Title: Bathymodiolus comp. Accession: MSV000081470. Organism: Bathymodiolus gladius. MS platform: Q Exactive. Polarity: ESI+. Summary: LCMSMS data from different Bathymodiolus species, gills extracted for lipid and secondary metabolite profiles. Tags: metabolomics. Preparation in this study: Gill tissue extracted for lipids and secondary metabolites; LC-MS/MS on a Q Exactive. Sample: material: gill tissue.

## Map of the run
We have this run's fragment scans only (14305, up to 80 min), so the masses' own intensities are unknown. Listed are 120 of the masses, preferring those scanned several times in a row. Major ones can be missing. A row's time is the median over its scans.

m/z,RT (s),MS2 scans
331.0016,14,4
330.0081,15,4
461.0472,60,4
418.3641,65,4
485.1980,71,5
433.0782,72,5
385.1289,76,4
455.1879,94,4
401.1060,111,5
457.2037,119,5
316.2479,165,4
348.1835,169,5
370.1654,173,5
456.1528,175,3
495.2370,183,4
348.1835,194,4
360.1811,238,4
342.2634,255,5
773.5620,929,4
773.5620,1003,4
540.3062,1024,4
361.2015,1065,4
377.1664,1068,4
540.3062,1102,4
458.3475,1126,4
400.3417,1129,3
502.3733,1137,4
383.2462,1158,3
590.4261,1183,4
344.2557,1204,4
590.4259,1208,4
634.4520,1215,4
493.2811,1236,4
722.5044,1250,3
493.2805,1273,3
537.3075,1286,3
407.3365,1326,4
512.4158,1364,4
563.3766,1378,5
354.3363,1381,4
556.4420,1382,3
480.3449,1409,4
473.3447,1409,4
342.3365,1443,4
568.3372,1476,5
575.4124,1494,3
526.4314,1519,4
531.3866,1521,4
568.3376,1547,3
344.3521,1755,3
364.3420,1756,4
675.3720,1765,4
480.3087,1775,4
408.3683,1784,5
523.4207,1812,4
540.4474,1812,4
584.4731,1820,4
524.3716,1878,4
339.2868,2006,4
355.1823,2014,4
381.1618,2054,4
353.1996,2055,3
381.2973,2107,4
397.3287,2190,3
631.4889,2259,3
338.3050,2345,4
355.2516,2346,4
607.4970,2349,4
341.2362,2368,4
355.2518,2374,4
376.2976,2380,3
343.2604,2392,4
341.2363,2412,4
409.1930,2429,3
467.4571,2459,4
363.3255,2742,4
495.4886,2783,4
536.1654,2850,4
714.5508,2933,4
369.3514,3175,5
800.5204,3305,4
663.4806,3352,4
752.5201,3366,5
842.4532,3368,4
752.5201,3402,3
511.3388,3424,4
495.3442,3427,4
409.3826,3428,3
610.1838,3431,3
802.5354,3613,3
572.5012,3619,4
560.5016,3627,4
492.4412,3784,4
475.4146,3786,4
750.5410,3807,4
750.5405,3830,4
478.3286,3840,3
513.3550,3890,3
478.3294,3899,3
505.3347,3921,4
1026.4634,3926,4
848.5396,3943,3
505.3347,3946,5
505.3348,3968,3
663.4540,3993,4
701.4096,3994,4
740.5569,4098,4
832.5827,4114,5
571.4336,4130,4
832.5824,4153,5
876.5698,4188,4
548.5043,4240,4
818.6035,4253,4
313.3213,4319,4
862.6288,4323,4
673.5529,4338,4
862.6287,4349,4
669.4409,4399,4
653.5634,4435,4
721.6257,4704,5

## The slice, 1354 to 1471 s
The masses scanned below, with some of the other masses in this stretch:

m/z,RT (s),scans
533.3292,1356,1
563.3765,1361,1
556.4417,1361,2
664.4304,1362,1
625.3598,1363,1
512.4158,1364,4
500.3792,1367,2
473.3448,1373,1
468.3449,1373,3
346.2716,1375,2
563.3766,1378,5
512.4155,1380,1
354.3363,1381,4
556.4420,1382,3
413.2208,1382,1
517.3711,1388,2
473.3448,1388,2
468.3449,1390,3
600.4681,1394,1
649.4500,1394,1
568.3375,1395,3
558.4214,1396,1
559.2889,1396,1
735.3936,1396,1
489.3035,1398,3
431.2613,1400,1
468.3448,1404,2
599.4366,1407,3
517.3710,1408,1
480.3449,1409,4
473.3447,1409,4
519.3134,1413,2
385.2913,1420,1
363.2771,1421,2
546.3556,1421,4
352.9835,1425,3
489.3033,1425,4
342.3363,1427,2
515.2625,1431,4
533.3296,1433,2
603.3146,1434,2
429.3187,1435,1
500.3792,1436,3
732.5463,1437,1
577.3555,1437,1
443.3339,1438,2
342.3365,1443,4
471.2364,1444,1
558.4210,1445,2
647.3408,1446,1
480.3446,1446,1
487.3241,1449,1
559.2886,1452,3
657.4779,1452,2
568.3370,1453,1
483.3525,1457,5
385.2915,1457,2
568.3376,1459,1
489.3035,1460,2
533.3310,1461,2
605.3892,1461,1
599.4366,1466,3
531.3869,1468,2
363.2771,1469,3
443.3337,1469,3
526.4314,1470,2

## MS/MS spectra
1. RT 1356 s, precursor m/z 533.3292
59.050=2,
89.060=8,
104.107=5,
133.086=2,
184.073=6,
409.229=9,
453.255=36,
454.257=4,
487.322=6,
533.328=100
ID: By mass alone: 104.107 C5H14NO+, 89.060 C4H9O2+. Possible markers: 89.060 (polyethylene glycol unit). No formula scored well. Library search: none.

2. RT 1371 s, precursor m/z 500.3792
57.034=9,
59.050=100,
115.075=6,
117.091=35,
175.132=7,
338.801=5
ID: [M+NH4]+ of C24H50O9, probably PPG (8), CC(O)COC(C)COC(C)COC(C)COC(C)COC(C)COC(C)COC(C)CO.
Structure candidates for C24H50O9 [M+NH4]+, most likely first:
- PPG (8), CC(O)COC(C)COC(C)COC(C)COC(C)COC(C)COC(C)COC(C)CO: 71%
- CC(O)COC(C)COC(C)COC(C)COCC(C)OCC(C)OCC(C)OCC(C)O: 6%
- none of these: 23%
Fragment ions:
- m/z 57.034 C3H5O+
- m/z 59.050 C3H7O+
- m/z 115.075 C6H11O2+
- m/z 117.091 C6H13O2+

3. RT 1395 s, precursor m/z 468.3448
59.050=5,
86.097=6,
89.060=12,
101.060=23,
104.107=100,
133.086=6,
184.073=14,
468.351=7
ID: Likely the lipid LPC O-15:0 (C23H50NO6P, [M+H]+).
Fragment ions:
- m/z 59.050 C3H7O+
- m/z 86.097 C5H12N+
- m/z 101.060 C5H9O2+
- m/z 104.107 C5H14NO+
- m/z 184.073 C5H15NO4P+
- m/z 468.351 precursor

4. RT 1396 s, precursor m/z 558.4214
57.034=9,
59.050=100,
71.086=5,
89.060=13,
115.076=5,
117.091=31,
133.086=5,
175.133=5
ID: [M+NH4]+ of C27H56O10; best candidate, uncertain: PPG (9), CC(O)COC(C)COC(C)COC(C)COC(C)COC(C)COC(C)COC(C)COC(C)CO.
Structure candidates for C27H56O10 [M+NH4]+, most likely first:
- PPG (9), CC(O)COC(C)COC(C)COC(C)COC(C)COC(C)COC(C)COC(C)COC(C)CO: 58%
- none of these: 42%
Fragment ions:
- m/z 57.034 C3H5O+
- m/z 59.050 C3H7O+
- m/z 71.086 C5H11+
- m/z 89.060 C4H9O2+
- m/z 115.076 C6H11O2+
- m/z 117.091 C6H13O2+
- m/z 133.086 C6H13O3+
- m/z 175.133 C9H19O3+

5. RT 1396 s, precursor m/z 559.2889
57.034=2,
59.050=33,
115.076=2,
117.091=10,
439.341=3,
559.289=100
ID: By mass alone: 117.091 C6H13O2+, 115.076 C6H11O2+, 57.034 C3H5O+. No formula scored well. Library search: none.

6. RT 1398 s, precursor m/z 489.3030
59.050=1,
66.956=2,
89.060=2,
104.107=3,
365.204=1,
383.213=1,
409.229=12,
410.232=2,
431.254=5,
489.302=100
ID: Composition C23H46NaO9+; not identified further. This ion alone may not settle the call.

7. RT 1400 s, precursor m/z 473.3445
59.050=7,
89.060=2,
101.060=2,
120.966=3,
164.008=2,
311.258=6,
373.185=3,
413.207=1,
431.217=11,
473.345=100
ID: By mass alone: 101.060 C5H9O2+, 89.060 C4H9O2+. Possible markers: 89.060 (polyethylene glycol unit). No formula scored well. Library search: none.

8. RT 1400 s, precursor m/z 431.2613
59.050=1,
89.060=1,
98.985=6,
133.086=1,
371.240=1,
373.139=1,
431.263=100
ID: Tentative composition C20H40NaO8+.
Fragment ions:
- m/z 59.050 C3H7O+
- m/z 89.060 C4H9O2+
- m/z 133.086 C6H13O3+
- m/z 431.263 precursor

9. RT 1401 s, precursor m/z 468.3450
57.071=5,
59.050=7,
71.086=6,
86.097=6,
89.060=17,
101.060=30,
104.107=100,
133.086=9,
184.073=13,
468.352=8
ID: Likely the lipid LPC O-15:0 (C23H50NO6P, [M+H]+).
Fragment ions:
- m/z 57.071 C4H9+
- m/z 59.050 C3H7O+
- m/z 71.086 C5H11+
- m/z 86.097 C5H12N+
- m/z 101.060 C5H9O2+
- m/z 104.107 C5H14NO+
- m/z 184.073 C5H15NO4P+
- m/z 468.352 precursor

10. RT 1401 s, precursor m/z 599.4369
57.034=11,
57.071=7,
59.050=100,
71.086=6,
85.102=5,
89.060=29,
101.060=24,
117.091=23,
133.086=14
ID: [M+H]+ of C30H62O11; a weak lead is CC(O)COC(C)COC(C)COC(C)COC(C)COCC(C)OCC(C)OCC(C)OCC(C)OCC(C)O or something close to it.
Fragment ions:
- m/z 57.034 C3H5O+
- m/z 57.071 C4H9+
- m/z 59.050 C3H7O+
- m/z 71.086 C5H11+
- m/z 85.102 C6H13+
- m/z 89.060 C4H9O2+
- m/z 101.060 C5H9O2+
- m/z 117.091 C6H13O2+
- m/z 133.086 C6H13O3+

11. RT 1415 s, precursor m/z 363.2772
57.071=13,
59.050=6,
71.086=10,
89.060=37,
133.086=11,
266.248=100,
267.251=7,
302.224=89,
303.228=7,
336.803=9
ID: By mass alone: 89.060 C4H9O2+, 71.086 C5H11+, 59.050 C3H7O+. Possible markers: 89.060 (polyethylene glycol unit). No formula scored well. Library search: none.

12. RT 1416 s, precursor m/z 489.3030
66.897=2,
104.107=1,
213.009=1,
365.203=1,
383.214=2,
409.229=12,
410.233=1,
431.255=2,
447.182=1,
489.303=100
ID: Composition C23H46NaO9+; not identified further. This ion alone may not settle the call.

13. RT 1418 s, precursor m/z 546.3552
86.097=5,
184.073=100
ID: Composition C28H53NO7P+; not identified further.
Fragment ions:
- m/z 86.097 C5H12N+
- m/z 184.073 C5H15NO4P+

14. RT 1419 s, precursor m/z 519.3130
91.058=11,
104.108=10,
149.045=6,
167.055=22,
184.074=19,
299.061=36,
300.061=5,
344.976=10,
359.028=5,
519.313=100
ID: Likely siloxane background ion.

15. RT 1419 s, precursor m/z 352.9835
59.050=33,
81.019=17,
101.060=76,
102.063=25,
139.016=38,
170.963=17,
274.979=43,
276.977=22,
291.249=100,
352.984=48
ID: By mass alone: 101.060 C5H9O2+. No formula scored well. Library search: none.

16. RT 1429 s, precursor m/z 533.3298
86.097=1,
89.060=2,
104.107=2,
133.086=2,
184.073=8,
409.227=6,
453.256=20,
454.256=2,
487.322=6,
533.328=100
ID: By mass alone: 133.086 C6H13O3+, 104.107 C5H14NO+, 89.060 C4H9O2+. No formula scored well. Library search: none.

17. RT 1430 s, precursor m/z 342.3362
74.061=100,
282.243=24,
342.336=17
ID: Ion C21H44NO2+, likely [M+H]+ of C21H43NO2; structure open.
Fragment ions:
- m/z 74.061 C3H8NO+
- m/z 342.336 precursor

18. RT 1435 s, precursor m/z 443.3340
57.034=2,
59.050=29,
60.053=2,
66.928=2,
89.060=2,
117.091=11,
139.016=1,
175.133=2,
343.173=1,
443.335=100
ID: Tentative composition C23H48NaO6+.
Structure candidates for C23H48O6 [M+Na]+, most likely first:
- CCCCCCCCOC(C)COC(C)COC(C)COC(C)COC(C)CO: 9%
- CCCCCCCCOCC(C)OCC(C)OCC(C)OCC(C)OCC(C)O (in silico): 7%
- CCCCOCC(C)OCC(C)OCC(C)OCC(C)OCC(C)OCCCC: 4%
- none of these: 80%
Fragment ions:
- m/z 57.034 C3H5O+
- m/z 59.050 C3H7O+
- m/z 117.091 C6H13O2+
- m/z 175.133 C9H19O3+
- m/z 443.335 precursor

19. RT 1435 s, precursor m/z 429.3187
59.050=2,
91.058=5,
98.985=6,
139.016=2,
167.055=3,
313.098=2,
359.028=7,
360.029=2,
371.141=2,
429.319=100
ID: No formula scored well. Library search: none.

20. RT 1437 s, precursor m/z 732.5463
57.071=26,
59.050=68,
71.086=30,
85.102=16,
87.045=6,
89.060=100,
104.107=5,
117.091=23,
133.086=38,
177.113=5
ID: [M+NH4]+ of C36H74O13; a weak lead is CCCCCCCCCCCCOCCOCCOCCOCCOCCOCCOCCOCCOCCOCCOCCOCCO or something close to it.
Fragment ions:
- m/z 57.071 C4H9+
- m/z 59.050 C3H7O+
- m/z 71.086 C5H11+
- m/z 85.102 C6H13+
- m/z 87.045 C4H7O2+
- m/z 89.060 C4H9O2+
- m/z 117.091 C6H13O2+
- m/z 133.086 C6H13O3+
- m/z 177.113 C8H17O4+

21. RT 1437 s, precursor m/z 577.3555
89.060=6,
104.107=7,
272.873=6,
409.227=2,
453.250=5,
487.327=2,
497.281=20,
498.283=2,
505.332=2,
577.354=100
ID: By mass alone: 104.107 C5H14NO+, 89.060 C4H9O2+. Possible markers: 104.107 (choline), 89.060 (polyethylene glycol unit). No formula scored well. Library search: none.

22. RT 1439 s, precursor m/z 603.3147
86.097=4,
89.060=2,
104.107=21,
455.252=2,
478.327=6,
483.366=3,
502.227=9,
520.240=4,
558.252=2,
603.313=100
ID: By mass alone: 104.107 C5H14NO+, 89.060 C4H9O2+, 86.097 C5H12N+. Possible markers: 104.107 (choline), 86.097 (leucine or isoleucine immonium). No formula scored well. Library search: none.

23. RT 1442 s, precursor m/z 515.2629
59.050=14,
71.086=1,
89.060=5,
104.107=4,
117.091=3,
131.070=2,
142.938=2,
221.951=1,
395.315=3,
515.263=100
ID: By mass alone: 131.070 C6H11O3+, 117.091 C6H13O2+, 104.107 C5H14NO+, 89.060 C4H9O2+, 71.086 C5H11+. Possible markers: 104.107 (choline), 89.060 (polyethylene glycol unit). No formula scored well. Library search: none.

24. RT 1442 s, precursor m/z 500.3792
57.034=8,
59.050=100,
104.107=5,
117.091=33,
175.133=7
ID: [M+NH4]+ of C24H50O9, probably PPG (8), CC(O)COC(C)COC(C)COC(C)COC(C)COC(C)COC(C)COC(C)CO. Likely class: Organooxygen compounds.
Structure candidates for C24H50O9 [M+NH4]+, most likely first:
- PPG (8), CC(O)COC(C)COC(C)COC(C)COC(C)COC(C)COC(C)COC(C)CO: 71%
- CC(O)COC(C)COC(C)COC(C)COCC(C)OCC(C)OCC(C)OCC(C)O: 6%
- none of these: 23%
Fragment ions:
- m/z 57.034 C3H5O+
- m/z 59.050 C3H7O+
- m/z 117.091 C6H13O2+
- m/z 175.133 C9H19O3+

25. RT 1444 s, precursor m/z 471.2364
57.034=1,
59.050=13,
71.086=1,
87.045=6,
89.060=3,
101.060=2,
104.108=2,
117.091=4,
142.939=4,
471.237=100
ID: By mass alone: 117.091 C6H13O2+, 104.108 C5H14NO+, 101.060 C5H9O2+, 89.060 C4H9O2+, 87.045 C4H7O2+, 71.086 C5H11+, 57.034 C3H5O+. Possible markers: 89.060 (polyethylene glycol unit). No formula scored well. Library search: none.

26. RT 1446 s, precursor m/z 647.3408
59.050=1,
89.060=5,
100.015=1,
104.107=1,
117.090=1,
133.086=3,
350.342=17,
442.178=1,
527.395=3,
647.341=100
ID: By mass alone: 133.086 C6H13O3+, 104.107 C5H14NO+, 89.060 C4H9O2+. Possible markers: 133.086 (polyethylene glycol unit), 89.060 (polyethylene glycol unit). No formula scored well. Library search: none.

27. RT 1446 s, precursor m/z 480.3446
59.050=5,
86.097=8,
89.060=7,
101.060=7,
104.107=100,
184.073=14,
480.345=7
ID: Ion C24H51NO6P+, likely [M+H]+ of C24H50NO6P; structure open.
Fragment ions:
- m/z 59.050 C3H7O+
- m/z 86.097 C5H12N+
- m/z 101.060 C5H9O2+
- m/z 104.107 C5H14NO+
- m/z 184.073 C5H15NO4P+
- m/z 480.345 precursor

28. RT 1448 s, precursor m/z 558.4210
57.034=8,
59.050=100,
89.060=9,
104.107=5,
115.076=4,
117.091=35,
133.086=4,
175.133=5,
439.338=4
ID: [M+NH4]+ of C27H56O10; best candidate, uncertain: PPG (9), CC(O)COC(C)COC(C)COC(C)COC(C)COC(C)COC(C)COC(C)COC(C)CO.
Structure candidates for C27H56O10 [M+NH4]+, most likely first:
- PPG (9), CC(O)COC(C)COC(C)COC(C)COC(C)COC(C)COC(C)COC(C)COC(C)CO: 57%
- none of these: 43%
Fragment ions:
- m/z 57.034 C3H5O+
- m/z 59.050 C3H7O+
- m/z 89.060 C4H9O2+
- m/z 115.076 C6H11O2+
- m/z 117.091 C6H13O2+
- m/z 133.086 C6H13O3+
- m/z 175.133 C9H19O3+

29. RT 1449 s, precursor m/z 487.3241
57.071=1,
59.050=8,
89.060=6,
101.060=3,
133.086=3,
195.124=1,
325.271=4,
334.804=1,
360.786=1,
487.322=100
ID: By mass alone: 133.086 C6H13O3+, 101.060 C5H9O2+, 89.060 C4H9O2+. Possible markers: 133.086 (polyethylene glycol unit), 89.060 (polyethylene glycol unit). No formula scored well. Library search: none.

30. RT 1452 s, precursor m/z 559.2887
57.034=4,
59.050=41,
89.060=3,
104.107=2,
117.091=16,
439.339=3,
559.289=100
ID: By mass alone: 117.091 C6H13O2+, 104.107 C5H14NO+, 89.060 C4H9O2+. No formula scored well. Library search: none.

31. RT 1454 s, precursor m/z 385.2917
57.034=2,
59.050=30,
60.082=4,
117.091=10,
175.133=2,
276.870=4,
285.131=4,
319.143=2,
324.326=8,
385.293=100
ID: By mass alone: 117.091 C6H13O2+, 57.034 C3H5O+. No formula scored well. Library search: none.

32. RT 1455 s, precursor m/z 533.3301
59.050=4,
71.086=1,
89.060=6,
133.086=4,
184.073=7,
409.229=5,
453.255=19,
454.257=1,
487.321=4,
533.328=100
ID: By mass alone: 89.060 C4H9O2+, 71.086 C5H11+, 59.050 C3H7O+. Possible markers: 89.060 (polyethylene glycol unit). No formula scored well. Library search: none.

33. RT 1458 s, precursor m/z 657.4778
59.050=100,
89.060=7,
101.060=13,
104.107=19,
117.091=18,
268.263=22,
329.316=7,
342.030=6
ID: [M+H]+ of C33H68O12, probably PPG (11), CC(O)COC(C)COC(C)COC(C)COC(C)COC(C)COC(C)COC(C)COC(C)COC(C)COC(C)CO. Likely class: Organooxygen compounds.
Structure candidates for C33H68O12 [M+H]+, most likely first:
- PPG (11), CC(O)COC(C)COC(C)COC(C)COC(C)COC(C)COC(C)COC(C)COC(C)COC(C)COC(C)CO: 89%
- none of these: 11%
Fragment ions:
- m/z 59.050 C3H7O+
- m/z 89.060 C4H9O2+ (piece *COC(C)CO)
- m/z 101.060 C5H9O2+
- m/z 117.091 C6H13O2+

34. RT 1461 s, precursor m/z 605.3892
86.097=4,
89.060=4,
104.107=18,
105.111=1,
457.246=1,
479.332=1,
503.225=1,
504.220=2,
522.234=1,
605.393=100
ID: By mass alone: 104.107 C5H14NO+, 89.060 C4H9O2+, 86.097 C5H12N+. Possible markers: 104.107 (choline), 89.060 (polyethylene glycol unit), 86.097 (leucine or isoleucine immonium). No formula scored well. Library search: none.

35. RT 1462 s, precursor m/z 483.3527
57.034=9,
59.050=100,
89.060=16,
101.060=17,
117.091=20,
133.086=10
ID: Likely PPG (8), CC(O)COC(C)COC(C)COC(C)COC(C)COC(C)COC(C)COC(C)CO or a close isomer (C24H50O9, [M+H]+). Likely class: Organooxygen compounds.
Structure candidates for C24H50O9 [M+H]+, most likely first:
- PPG (8), CC(O)COC(C)COC(C)COC(C)COC(C)COC(C)COC(C)COC(C)CO: 25%
- CC(O)COC(C)COC(C)COC(C)COCC(C)OCC(C)OCC(C)OCC(C)O: 12%
- none of these: 63%
Fragment ions:
- m/z 57.034 C3H5O+
- m/z 59.050 C3H7O+
- m/z 89.060 C4H9O2+
- m/z 101.060 C5H9O2+
- m/z 117.091 C6H13O2+
- m/z 133.086 C6H13O3+

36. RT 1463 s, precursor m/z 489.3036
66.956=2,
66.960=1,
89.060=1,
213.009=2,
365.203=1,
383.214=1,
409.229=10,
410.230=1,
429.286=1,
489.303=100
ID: Composition C23H46NaO9+; not identified further. This ion alone may not settle the call.

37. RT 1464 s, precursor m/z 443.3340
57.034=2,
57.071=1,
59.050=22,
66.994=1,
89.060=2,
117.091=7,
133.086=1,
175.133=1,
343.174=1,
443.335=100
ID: Tentative composition C23H48NaO6+.
Structure candidates for C23H48O6 [M+Na]+, most likely first:
- CCCCCCCCOC(C)COC(C)COC(C)COC(C)COC(C)CO: 9%
- CCCCCCCCOCC(C)OCC(C)OCC(C)OCC(C)OCC(C)O (in silico): 7%
- CCCCOCC(C)OCC(C)OCC(C)OCC(C)OCC(C)OCCCC: 4%
- none of these: 80%
Fragment ions:
- m/z 57.034 C3H5O+
- m/z 57.071 C4H9+
- m/z 59.050 C3H7O+
- m/z 117.091 C6H13O2+
- m/z 175.133 C9H19O3+
- m/z 443.335 precursor

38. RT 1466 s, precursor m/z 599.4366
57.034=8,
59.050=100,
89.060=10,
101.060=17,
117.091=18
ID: [M+H]+ of C30H62O11; a weak lead is CC(O)COC(C)COC(C)COC(C)COC(C)COCC(C)OCC(C)OCC(C)OCC(C)OCC(C)O or something close to it.
Fragment ions:
- m/z 57.034 C3H5O+
- m/z 59.050 C3H7O+
- m/z 89.060 C4H9O2+
- m/z 101.060 C5H9O2+
- m/z 117.091 C6H13O2+

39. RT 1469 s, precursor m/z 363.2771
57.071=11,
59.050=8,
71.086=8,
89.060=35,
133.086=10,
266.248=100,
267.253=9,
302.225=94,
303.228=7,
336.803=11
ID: By mass alone: 89.060 C4H9O2+, 71.086 C5H11+, 59.050 C3H7O+. Possible markers: 89.060 (polyethylene glycol unit). No formula scored well. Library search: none.

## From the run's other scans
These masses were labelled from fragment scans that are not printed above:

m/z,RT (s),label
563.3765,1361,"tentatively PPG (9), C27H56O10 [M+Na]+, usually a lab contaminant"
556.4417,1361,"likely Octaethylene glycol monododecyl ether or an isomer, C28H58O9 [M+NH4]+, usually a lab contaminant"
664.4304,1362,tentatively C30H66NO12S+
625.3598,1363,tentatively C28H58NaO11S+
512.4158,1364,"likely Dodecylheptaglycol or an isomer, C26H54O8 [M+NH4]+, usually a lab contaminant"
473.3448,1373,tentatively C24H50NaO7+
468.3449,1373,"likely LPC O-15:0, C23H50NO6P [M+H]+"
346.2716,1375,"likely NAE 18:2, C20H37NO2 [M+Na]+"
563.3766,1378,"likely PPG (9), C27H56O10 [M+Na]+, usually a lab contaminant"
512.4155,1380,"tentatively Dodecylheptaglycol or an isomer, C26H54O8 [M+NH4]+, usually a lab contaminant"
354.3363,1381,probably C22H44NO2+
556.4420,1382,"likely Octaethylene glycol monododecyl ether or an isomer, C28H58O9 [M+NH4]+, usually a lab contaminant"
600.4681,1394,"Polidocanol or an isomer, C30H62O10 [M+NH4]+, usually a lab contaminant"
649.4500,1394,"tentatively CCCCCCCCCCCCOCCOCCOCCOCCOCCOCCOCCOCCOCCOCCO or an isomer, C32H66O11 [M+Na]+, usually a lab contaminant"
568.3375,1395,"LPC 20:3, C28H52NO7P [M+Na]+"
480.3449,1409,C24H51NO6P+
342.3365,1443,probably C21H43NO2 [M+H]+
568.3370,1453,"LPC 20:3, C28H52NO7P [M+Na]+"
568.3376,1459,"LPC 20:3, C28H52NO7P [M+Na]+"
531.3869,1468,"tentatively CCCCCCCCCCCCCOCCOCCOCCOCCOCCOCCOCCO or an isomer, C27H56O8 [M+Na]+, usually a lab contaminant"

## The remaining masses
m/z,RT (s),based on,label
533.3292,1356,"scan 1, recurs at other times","not assigned (perhaps background, or a peak's tail)"
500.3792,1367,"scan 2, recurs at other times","likely PPG (8), C24H50O9 [M+NH4]+, usually a lab contaminant (perhaps background, or a peak's tail)"
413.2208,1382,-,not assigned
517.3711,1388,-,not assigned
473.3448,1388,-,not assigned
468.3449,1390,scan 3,"likely LPC O-15:0, C23H50NO6P [M+H]+"
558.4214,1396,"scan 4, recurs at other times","tentatively PPG (9), C27H56O10 [M+NH4]+, usually a lab contaminant (perhaps background, or a peak's tail)"
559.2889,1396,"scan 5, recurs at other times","not assigned (perhaps background, or a peak's tail)"
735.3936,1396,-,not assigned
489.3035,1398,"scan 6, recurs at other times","probably C23H46NaO9+ (perhaps background, or a peak's tail)"
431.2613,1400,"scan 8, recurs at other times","tentatively C20H40NaO8+ (perhaps background, or a peak's tail)"
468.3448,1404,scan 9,"likely LPC O-15:0, C23H50NO6P [M+H]+"
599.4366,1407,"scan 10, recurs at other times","tentatively CC(O)COC(C)COC(C)COC(C)COC(C)COCC(C)OCC(C)OCC(C)OCC(C)OCC(C)O or an isomer, C30H62O11 [M+H]+, usually a lab contaminant (perhaps background, or a peak's tail)"
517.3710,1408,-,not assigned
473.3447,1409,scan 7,not assigned
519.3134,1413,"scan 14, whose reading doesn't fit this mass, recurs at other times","not assigned (perhaps background, or a peak's tail)"
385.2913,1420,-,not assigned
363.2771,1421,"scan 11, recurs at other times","not assigned (perhaps background, or a peak's tail)"
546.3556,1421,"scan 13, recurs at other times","C28H53NO7P+ (perhaps background, or a peak's tail)"
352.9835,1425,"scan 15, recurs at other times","not assigned (perhaps background, or a peak's tail)"
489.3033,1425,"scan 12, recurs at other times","probably C23H46NaO9+ (perhaps background, or a peak's tail)"
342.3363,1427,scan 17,probably C21H43NO2 [M+H]+
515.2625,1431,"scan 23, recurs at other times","not assigned (perhaps background, or a peak's tail)"
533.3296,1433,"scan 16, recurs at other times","not assigned (perhaps background, or a peak's tail)"
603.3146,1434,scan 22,not assigned
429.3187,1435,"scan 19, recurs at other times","not assigned (perhaps background, or a peak's tail)"
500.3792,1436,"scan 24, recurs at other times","likely PPG (8), C24H50O9 [M+NH4]+, usually a lab contaminant (perhaps background, or a peak's tail)"
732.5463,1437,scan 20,"tentatively CCCCCCCCCCCCOCCOCCOCCOCCOCCOCCOCCOCCOCCOCCOCCOCCO or an isomer, C36H74O13 [M+NH4]+, usually a lab contaminant"
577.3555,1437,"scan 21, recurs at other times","not assigned (perhaps background, or a peak's tail)"
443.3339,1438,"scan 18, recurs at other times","tentatively C23H48NaO6+ (perhaps background, or a peak's tail)"
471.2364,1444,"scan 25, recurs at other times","not assigned (perhaps background, or a peak's tail)"
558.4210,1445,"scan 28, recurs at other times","tentatively PPG (9), C27H56O10 [M+NH4]+, usually a lab contaminant (perhaps background, or a peak's tail)"
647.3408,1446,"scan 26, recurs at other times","not assigned (perhaps background, or a peak's tail)"
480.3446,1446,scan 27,probably C24H50NO6P [M+H]+
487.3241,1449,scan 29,not assigned
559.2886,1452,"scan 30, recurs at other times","not assigned (perhaps background, or a peak's tail)"
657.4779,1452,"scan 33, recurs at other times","likely PPG (11), C33H68O12 [M+H]+, usually a lab contaminant (perhaps background, or a peak's tail)"
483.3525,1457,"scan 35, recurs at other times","likely PPG (8) or an isomer, C24H50O9 [M+H]+, usually a lab contaminant (perhaps background, or a peak's tail)"
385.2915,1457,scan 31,not assigned
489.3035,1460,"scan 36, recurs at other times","probably C23H46NaO9+ (perhaps background, or a peak's tail)"
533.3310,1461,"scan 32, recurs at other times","not assigned (perhaps background, or a peak's tail)"
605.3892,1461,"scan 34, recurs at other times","not assigned (perhaps background, or a peak's tail)"
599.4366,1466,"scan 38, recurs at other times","tentatively CC(O)COC(C)COC(C)COC(C)COC(C)COCC(C)OCC(C)OCC(C)OCC(C)OCC(C)O or an isomer, C30H62O11 [M+H]+, usually a lab contaminant (perhaps background, or a peak's tail)"
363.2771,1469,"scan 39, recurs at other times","not assigned (perhaps background, or a peak's tail)"
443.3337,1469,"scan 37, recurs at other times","tentatively C23H48NaO6+ (perhaps background, or a peak's tail)"
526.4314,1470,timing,"probably [M+NH4]+ of the molecule that gives 531.3869 (tentatively CCCCCCCCCCCCCOCCOCCOCCOCCOCCOCCOCCO or an isomer), usually a lab contaminant"

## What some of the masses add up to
- At 1468 s, 2 masses probably come from one molecule, tentatively CCCCCCCCCCCCCOCCOCCOCCOCCOCCOCCOCCO or an isomer (C27H56O8), usually a lab contaminant: 531.3869 [M+Na]+ and 526.4314 [M+NH4]+.